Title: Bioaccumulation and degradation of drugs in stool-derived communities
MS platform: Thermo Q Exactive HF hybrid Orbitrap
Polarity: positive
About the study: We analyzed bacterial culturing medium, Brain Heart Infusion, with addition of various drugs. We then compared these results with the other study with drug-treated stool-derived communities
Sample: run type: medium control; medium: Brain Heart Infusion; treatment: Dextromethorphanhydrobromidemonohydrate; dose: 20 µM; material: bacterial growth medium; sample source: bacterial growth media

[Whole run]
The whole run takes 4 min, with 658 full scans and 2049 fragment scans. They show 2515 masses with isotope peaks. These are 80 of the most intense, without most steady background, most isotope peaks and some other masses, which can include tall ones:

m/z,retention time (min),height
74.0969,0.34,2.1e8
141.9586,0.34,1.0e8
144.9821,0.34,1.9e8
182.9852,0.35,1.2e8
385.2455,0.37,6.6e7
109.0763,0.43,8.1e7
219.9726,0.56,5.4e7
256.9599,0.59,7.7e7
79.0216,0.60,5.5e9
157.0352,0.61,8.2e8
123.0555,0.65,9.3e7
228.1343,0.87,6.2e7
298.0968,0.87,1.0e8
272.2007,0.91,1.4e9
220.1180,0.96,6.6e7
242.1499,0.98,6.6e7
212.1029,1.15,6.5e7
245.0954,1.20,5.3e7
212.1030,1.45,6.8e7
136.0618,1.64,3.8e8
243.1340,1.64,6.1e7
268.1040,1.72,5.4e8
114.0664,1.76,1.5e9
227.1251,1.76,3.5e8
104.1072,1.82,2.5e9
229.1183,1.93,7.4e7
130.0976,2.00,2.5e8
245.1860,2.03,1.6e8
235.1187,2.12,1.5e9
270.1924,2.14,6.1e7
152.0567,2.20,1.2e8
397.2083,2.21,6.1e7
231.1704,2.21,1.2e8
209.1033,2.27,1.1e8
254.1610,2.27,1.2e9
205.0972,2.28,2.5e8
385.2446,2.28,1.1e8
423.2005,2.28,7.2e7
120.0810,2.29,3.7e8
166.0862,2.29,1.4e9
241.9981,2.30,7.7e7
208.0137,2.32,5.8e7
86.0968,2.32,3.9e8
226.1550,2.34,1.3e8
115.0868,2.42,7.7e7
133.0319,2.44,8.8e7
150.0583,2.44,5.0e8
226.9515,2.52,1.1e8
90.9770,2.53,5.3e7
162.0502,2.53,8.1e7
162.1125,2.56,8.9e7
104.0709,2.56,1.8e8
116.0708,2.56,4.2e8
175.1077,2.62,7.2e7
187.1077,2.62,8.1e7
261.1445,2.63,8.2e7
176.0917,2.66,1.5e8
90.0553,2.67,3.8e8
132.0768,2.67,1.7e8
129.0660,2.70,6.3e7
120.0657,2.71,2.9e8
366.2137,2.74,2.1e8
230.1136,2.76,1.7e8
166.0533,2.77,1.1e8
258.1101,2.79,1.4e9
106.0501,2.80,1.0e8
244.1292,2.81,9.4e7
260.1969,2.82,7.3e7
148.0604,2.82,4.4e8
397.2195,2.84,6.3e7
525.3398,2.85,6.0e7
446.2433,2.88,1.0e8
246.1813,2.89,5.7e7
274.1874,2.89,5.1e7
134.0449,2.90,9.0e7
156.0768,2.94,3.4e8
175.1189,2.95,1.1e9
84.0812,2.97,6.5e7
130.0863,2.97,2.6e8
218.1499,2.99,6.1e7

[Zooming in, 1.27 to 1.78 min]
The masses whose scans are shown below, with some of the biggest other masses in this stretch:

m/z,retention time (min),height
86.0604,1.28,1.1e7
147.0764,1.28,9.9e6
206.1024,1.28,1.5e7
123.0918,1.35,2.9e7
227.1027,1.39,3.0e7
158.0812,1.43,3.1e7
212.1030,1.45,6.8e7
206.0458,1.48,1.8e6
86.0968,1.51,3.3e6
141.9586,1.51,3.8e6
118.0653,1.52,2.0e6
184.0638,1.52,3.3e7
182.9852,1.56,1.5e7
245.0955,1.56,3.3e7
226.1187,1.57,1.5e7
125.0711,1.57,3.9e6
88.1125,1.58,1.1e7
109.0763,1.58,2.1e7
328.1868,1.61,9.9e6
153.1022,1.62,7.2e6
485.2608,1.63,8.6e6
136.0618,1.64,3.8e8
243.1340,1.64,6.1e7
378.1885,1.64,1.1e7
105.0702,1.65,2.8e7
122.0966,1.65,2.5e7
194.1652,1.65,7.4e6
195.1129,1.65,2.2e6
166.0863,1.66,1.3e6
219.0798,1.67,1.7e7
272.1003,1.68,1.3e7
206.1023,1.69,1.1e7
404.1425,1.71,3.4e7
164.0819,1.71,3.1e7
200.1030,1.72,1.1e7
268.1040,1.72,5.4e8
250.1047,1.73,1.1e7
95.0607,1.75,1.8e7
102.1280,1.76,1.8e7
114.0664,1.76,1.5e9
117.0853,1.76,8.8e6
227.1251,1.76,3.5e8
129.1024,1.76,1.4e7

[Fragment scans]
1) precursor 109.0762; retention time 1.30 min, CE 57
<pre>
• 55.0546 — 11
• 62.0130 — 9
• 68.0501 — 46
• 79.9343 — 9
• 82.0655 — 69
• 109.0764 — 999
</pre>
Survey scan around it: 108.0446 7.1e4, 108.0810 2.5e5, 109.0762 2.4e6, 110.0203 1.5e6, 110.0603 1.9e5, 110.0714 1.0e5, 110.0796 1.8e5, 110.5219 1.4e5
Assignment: The ion is C6H9N2+. Estimated probability 1.00.
Peaks:
- 55.0546: C4H7+ loss of C2H2N2
- 68.0501: C4H6N+ loss of C2H3N
- 82.0655: C5H8N+ loss of HCN
- 109.0764: C6H9N2+ (precursor)

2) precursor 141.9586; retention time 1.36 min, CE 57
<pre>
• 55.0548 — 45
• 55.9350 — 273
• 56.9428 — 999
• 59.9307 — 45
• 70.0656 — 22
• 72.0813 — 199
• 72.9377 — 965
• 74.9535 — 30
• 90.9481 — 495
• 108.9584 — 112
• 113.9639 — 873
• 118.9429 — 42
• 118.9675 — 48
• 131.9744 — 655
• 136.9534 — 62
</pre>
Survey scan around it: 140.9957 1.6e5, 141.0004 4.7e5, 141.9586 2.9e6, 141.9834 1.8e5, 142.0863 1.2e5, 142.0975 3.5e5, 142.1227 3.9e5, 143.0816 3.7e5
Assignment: Likely inorganic or metal-containing ion. Estimated probability 0.80.

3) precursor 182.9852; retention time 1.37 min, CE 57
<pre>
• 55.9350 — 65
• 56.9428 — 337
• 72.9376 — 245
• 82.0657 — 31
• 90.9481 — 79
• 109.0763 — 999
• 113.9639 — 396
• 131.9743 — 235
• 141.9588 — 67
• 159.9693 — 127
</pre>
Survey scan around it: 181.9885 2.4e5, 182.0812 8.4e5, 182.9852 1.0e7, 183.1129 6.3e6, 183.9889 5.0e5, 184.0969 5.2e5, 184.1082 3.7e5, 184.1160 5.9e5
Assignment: Likely inorganic or metal-containing ion. Estimated probability 0.80.

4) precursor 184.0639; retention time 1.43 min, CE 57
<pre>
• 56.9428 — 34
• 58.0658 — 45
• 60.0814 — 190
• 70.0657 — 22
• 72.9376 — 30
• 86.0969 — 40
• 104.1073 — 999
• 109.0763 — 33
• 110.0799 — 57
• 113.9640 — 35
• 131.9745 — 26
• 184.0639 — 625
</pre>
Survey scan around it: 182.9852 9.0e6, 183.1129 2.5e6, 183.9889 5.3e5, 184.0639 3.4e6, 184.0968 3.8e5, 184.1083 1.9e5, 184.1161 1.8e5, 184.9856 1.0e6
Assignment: [M+H]+ of C5H13NO4S, probably choline sulfate, C[N+](C)(C)CCOS(=O)(=O)[O-]. Estimated probability 0.82. Class: Organic sulfuric acids and derivatives.
Ranked candidates for C5H13NO4S [M+H]+:
- choline sulfate, C[N+](C)(C)CCOS(=O)(=O)[O-] (82%)
- other (18%)
Peaks:
- 58.0658: C3H8N+ dimethyliminium
- 60.0814: C3H10N+ protonated trimethylamine
- 86.0969: C5H12N+ loss of H2O4S
- 104.1073: C5H14NO+ choline
- 184.0639: C5H14NO4S+ (precursor)

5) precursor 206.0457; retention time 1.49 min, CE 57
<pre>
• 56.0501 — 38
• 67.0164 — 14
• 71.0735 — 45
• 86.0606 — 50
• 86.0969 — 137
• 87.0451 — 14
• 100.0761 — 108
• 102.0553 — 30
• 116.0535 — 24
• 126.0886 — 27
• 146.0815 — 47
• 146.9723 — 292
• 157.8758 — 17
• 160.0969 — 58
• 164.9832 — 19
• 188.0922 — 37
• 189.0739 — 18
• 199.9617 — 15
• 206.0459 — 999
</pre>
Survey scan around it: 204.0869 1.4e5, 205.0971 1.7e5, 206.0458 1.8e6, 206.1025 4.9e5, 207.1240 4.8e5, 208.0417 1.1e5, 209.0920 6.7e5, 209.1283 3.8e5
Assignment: Comes out with scan 4, and together they fit one molecule, C5H13NO4S, as [M+H]+ there and [M+Na]+ here. [M+Na]+ of C5H13NO4S, probably choline sulfate, C[N+](C)(C)CCOS(=O)(=O)[O-]. Estimated probability 0.72. Class: Organic sulfuric acids and derivatives.
Ranked candidates for C5H13NO4S [M+Na]+:
- choline sulfate, C[N+](C)(C)CCOS(=O)(=O)[O-] (72%)
- other (28%)
Peaks:
- 56.0501: C3H6N+
- 67.0164: C2H4NaO+
- 86.0606: C4H8NO+
- 86.0969: C5H12N+
- 87.0451: C4H7O2+
- 100.0761: C5H10NO+
- 102.0553: C4H8NO2+
- 126.0886: C5H13NNaO+ (piece *OCC[N+](C)(C)C)
- 146.9723: C2H4NaO4S+ loss of C3H9N
- 206.0459: C5H13NNaO4S+ (precursor)

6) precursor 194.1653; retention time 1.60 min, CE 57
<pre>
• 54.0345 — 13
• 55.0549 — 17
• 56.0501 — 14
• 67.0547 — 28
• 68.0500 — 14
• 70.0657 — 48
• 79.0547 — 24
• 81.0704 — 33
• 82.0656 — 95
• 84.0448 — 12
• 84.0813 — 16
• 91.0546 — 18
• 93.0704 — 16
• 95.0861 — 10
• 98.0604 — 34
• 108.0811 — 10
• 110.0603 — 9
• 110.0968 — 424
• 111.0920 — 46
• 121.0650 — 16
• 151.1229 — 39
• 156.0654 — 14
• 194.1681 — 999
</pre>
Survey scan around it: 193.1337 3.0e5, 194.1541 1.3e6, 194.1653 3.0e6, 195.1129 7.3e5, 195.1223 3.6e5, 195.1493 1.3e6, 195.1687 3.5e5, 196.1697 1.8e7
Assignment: Ranked ion formulas (unconfirmed): C11H20N3+, score 0.84. The first would be C11H19N3 as [M+H]+. If C11H20N3+: fragments: 151.1229 C9H15N2+, 111.0920 C6H11N2+, 110.0968 C7H12N+, 91.0546 C7H7+, 82.0656 C5H8N+, 81.0704 C6H9+, 79.0547 C6H7+, 70.0657 C4H8N+, 67.0547 C5H7+, 55.0549 C4H7+. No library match.

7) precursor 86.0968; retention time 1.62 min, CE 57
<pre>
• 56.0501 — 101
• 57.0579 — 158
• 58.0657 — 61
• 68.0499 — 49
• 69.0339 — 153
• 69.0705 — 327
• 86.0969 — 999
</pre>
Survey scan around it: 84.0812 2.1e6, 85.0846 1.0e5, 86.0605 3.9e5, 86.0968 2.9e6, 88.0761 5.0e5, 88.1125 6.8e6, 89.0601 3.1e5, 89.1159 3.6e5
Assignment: Likely formula C5H11N ([M+H]+, ion C5H12N+). Estimated probability 0.80.
Ranked candidates for C5H11N [M+H]+:
- pentan-2-imine, CCCC(C)=N (15%)
- Piperidine, C1CCNCC1 (10%)
- other (75%)
Peaks:
- 56.0501: C3H6N+ loss of C2H6
- 58.0657: C3H8N+ loss of C2H4
- 69.0705: C5H9+ loss of NH3
- 86.0969: C5H12N+ (precursor)

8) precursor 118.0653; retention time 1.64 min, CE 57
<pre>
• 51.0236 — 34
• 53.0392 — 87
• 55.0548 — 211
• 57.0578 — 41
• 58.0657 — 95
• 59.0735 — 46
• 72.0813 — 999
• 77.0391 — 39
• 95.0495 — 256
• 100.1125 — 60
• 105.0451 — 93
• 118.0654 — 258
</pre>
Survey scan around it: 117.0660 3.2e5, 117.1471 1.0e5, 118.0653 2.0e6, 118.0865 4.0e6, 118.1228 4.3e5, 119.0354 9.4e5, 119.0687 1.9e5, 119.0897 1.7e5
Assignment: The ion is C8H8N+. Possibly formed in the source. Much of the strong signal is not assigned to this ion. The spectrum may be mixed.

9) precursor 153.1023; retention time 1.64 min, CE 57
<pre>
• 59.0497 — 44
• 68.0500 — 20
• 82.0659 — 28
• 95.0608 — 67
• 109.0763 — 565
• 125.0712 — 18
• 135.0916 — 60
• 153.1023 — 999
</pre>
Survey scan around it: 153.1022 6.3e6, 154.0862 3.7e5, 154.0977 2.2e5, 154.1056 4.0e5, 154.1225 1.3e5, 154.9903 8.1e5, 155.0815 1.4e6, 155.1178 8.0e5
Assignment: The ion is C8H13N2O+. Estimated probability 1.00.
Peaks:
- 59.0497: C3H7O+ loss of C5H6N2
- 82.0659: C5H8N+ loss of C3H5NO
- 95.0608: C5H7N2+ loss of C3H6O
- 109.0763: C6H9N2+ loss of C2H4O
- 135.0916: C8H11N2+ loss of H2O
- 153.1023: C8H13N2O+ (precursor)

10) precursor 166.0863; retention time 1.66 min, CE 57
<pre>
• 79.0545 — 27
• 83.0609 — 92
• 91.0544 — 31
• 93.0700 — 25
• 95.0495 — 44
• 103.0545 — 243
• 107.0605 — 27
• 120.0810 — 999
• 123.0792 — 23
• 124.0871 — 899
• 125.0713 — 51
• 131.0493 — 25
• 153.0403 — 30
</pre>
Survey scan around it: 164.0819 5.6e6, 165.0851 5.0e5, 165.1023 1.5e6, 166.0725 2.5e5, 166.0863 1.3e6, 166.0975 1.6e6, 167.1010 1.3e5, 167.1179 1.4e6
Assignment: [M+H]+ of C9H11NO2, probably Phenylalanine, NC(Cc1ccccc1)C(=O)O. Estimated probability 0.89. Class: Carboxylic acids and derivatives. The spectrum may be mixed.
Ranked candidates for C9H11NO2 [M+H]+:
- Phenylalanine, NC(Cc1ccccc1)C(=O)O (89%)
- other (11%)
Peaks:
- 95.0495: C6H7O+ loss of C3H5NO
- 103.0545: C8H7+ loss of CH5NO2
- 120.0810: C8H10N+ phenylalanine immonium

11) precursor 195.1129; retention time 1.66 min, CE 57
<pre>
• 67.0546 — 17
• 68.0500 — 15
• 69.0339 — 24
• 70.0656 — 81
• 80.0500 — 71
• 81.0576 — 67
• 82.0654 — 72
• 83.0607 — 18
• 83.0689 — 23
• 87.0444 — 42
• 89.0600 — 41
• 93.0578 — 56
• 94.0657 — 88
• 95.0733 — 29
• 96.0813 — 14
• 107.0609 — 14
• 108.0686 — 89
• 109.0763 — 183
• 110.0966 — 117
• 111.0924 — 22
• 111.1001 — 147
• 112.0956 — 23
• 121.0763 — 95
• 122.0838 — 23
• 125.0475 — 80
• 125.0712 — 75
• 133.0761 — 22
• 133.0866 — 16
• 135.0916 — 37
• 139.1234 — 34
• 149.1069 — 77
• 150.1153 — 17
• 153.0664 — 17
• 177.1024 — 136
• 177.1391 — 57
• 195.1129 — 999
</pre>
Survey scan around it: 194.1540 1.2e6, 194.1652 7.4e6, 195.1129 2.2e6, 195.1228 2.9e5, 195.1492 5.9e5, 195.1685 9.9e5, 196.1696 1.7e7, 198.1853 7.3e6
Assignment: The ion is C10H15N2O2+. Estimated probability 0.98.
Peaks:
- 67.0546: C5H7+
- 68.0500: C4H6N+
- 69.0339: C4H5O+
- 70.0656: C4H8N+
- 80.0500: C5H6N+
- 82.0654: C5H8N+
- 87.0444: C4H7O2+
- 93.0578: C6H7N+•
- 94.0657: C6H8N+
- 96.0813: C6H10N+ loss of C4H5NO2
- 107.0609: C6H7N2+ loss of C4H8O2
- 108.0686: C6H8N2+•
- 109.0763: C6H9N2+ loss of C4H6O2
- 110.0966: C7H12N+ loss of C3H3NO2
- 111.0924: C6H11N2+ loss of C4H4O2
- 121.0763: C7H9N2+ loss of C3H6O2
- 122.0838: C7H10N2+•
- 125.0475: C6H7NO2+•
- 125.0712: C6H9N2O+ loss of C4H6O
- 133.0761: C8H9N2+ loss of C2H6O2
- 135.0916: C8H11N2+ loss of C2H4O2
- 139.1234: C8H15N2+ loss of C2O2
- 149.1069: C9H13N2+ loss of CH2O2
- 153.0664: C7H9N2O2+ loss of C3H6
- 177.1024: C10H13N2O+ loss of H2O
- 195.1129: C10H15N2O2+ (precursor)

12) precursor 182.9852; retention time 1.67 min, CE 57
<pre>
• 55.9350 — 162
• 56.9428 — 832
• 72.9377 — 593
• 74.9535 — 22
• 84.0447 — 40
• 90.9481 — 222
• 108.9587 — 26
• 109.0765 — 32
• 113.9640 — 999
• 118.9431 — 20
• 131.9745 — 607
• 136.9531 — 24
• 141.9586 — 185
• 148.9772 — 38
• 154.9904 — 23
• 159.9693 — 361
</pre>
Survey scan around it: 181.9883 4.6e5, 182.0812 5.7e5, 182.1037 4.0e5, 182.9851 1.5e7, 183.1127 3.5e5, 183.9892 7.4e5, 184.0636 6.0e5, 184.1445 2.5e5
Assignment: Likely inorganic or metal-containing ion. Estimated probability 0.80.

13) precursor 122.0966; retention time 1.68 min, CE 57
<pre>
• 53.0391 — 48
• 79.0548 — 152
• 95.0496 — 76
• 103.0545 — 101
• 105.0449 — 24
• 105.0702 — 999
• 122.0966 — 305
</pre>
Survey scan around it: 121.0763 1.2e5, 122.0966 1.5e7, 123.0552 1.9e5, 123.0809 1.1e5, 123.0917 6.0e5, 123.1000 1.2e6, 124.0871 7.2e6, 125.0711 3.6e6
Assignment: Formula only (level 4): ion C8H12N+; adduct uncertain.
Peaks:
- 53.0391: C4H5+ loss of C4H7N
- 79.0548: C6H7+ loss of C2H5N
- 105.0702: C8H9+ loss of NH3
- 122.0966: C8H12N+ (precursor)

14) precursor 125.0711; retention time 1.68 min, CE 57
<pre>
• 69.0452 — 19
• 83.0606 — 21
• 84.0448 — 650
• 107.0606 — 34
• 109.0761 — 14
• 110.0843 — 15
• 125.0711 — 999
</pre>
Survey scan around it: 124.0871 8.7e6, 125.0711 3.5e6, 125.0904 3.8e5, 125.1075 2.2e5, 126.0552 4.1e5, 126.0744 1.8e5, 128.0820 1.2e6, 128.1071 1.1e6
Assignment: The ion is C6H9N2O+. Estimated probability 1.00.
Peaks:
- 84.0448: C4H6NO+ loss of C2H3N
- 107.0606: C6H7N2+ loss of H2O
- 125.0711: C6H9N2O+ (precursor)

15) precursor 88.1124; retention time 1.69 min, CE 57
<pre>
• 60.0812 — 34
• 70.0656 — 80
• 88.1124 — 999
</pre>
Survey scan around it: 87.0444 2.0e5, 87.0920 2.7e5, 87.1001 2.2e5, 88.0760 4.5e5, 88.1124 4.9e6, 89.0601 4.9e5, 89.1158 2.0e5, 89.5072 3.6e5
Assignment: Likely formula C5H13N ([M+H]+, ion C5H14N+).

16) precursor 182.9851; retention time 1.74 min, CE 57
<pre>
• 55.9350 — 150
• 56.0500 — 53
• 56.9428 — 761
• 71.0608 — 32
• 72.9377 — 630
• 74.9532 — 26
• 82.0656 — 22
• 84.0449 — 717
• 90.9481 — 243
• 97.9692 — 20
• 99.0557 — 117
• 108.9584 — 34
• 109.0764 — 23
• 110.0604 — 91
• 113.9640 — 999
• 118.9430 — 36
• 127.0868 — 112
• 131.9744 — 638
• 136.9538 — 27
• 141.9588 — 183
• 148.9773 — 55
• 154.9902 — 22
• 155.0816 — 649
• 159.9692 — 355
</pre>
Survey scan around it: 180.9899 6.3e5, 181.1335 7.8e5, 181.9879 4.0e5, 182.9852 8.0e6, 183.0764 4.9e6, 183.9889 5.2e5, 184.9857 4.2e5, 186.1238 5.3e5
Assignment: Likely inorganic or metal-containing ion. Estimated probability 0.80.

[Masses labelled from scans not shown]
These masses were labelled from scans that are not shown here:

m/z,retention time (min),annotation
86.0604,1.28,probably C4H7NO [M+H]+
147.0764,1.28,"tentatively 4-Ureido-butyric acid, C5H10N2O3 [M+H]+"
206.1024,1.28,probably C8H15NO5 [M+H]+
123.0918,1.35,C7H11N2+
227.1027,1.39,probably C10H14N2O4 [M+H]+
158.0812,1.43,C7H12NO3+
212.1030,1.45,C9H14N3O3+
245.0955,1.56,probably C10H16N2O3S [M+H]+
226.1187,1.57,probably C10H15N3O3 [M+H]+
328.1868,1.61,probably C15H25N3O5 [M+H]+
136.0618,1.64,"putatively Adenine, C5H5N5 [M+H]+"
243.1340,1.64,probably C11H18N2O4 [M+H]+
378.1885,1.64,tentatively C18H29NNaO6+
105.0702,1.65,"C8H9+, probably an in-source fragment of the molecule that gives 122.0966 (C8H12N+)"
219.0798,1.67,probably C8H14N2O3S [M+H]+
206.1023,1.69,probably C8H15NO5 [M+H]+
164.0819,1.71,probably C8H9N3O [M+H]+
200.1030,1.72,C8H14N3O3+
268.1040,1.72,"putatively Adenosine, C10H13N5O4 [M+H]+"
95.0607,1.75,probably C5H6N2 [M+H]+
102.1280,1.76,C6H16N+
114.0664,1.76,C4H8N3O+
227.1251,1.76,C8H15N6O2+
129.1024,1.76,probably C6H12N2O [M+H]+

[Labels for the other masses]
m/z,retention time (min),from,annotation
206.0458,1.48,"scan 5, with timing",probably [M+Na]+ of the molecule that gives 184.0638 (likely choline sulfate)
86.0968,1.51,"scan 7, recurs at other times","probably C5H11N [M+H]+ (perhaps background, or a peak's tail)"
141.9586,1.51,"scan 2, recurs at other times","probably an inorganic or metal-containing ion (perhaps background, or a peak's tail)"
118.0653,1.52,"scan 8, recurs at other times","probably C8H8N+ (the spectrum may be mixed) (perhaps background, or a peak's tail)"
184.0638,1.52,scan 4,"likely choline sulfate, C5H13NO4S [M+H]+"
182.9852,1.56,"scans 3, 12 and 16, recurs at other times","probably an inorganic or metal-containing ion (perhaps background, or a peak's tail)"
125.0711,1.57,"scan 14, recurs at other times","C6H9N2O+ (perhaps background, or a peak's tail)"
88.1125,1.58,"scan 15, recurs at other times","probably C5H13N [M+H]+ (perhaps background, or a peak's tail)"
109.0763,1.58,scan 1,C6H9N2+
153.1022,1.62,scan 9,C8H13N2O+
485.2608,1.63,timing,probably [2M+H]+ of the molecule that gives 243.1340 (C11H18N2O4)
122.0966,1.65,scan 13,C8H12N+
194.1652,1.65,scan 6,unknown
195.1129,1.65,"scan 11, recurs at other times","C10H15N2O2+ (perhaps background, or a peak's tail)"
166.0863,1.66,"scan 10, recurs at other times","likely Phenylalanine, C9H11NO2 [M+H]+ (the spectrum may be mixed) (perhaps background, or a peak's tail)"
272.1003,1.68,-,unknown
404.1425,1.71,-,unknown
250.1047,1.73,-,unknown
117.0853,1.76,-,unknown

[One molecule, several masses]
- At 1.52 min, 2 masses probably come from one molecule, likely choline sulfate (C5H13NO4S): 184.0638 [M+H]+ and 206.0458 [M+Na]+.
- At 1.64 min, 2 masses probably come from one molecule, C11H18N2O4: 243.1340 [M+H]+ and 485.2608 [2M+H]+.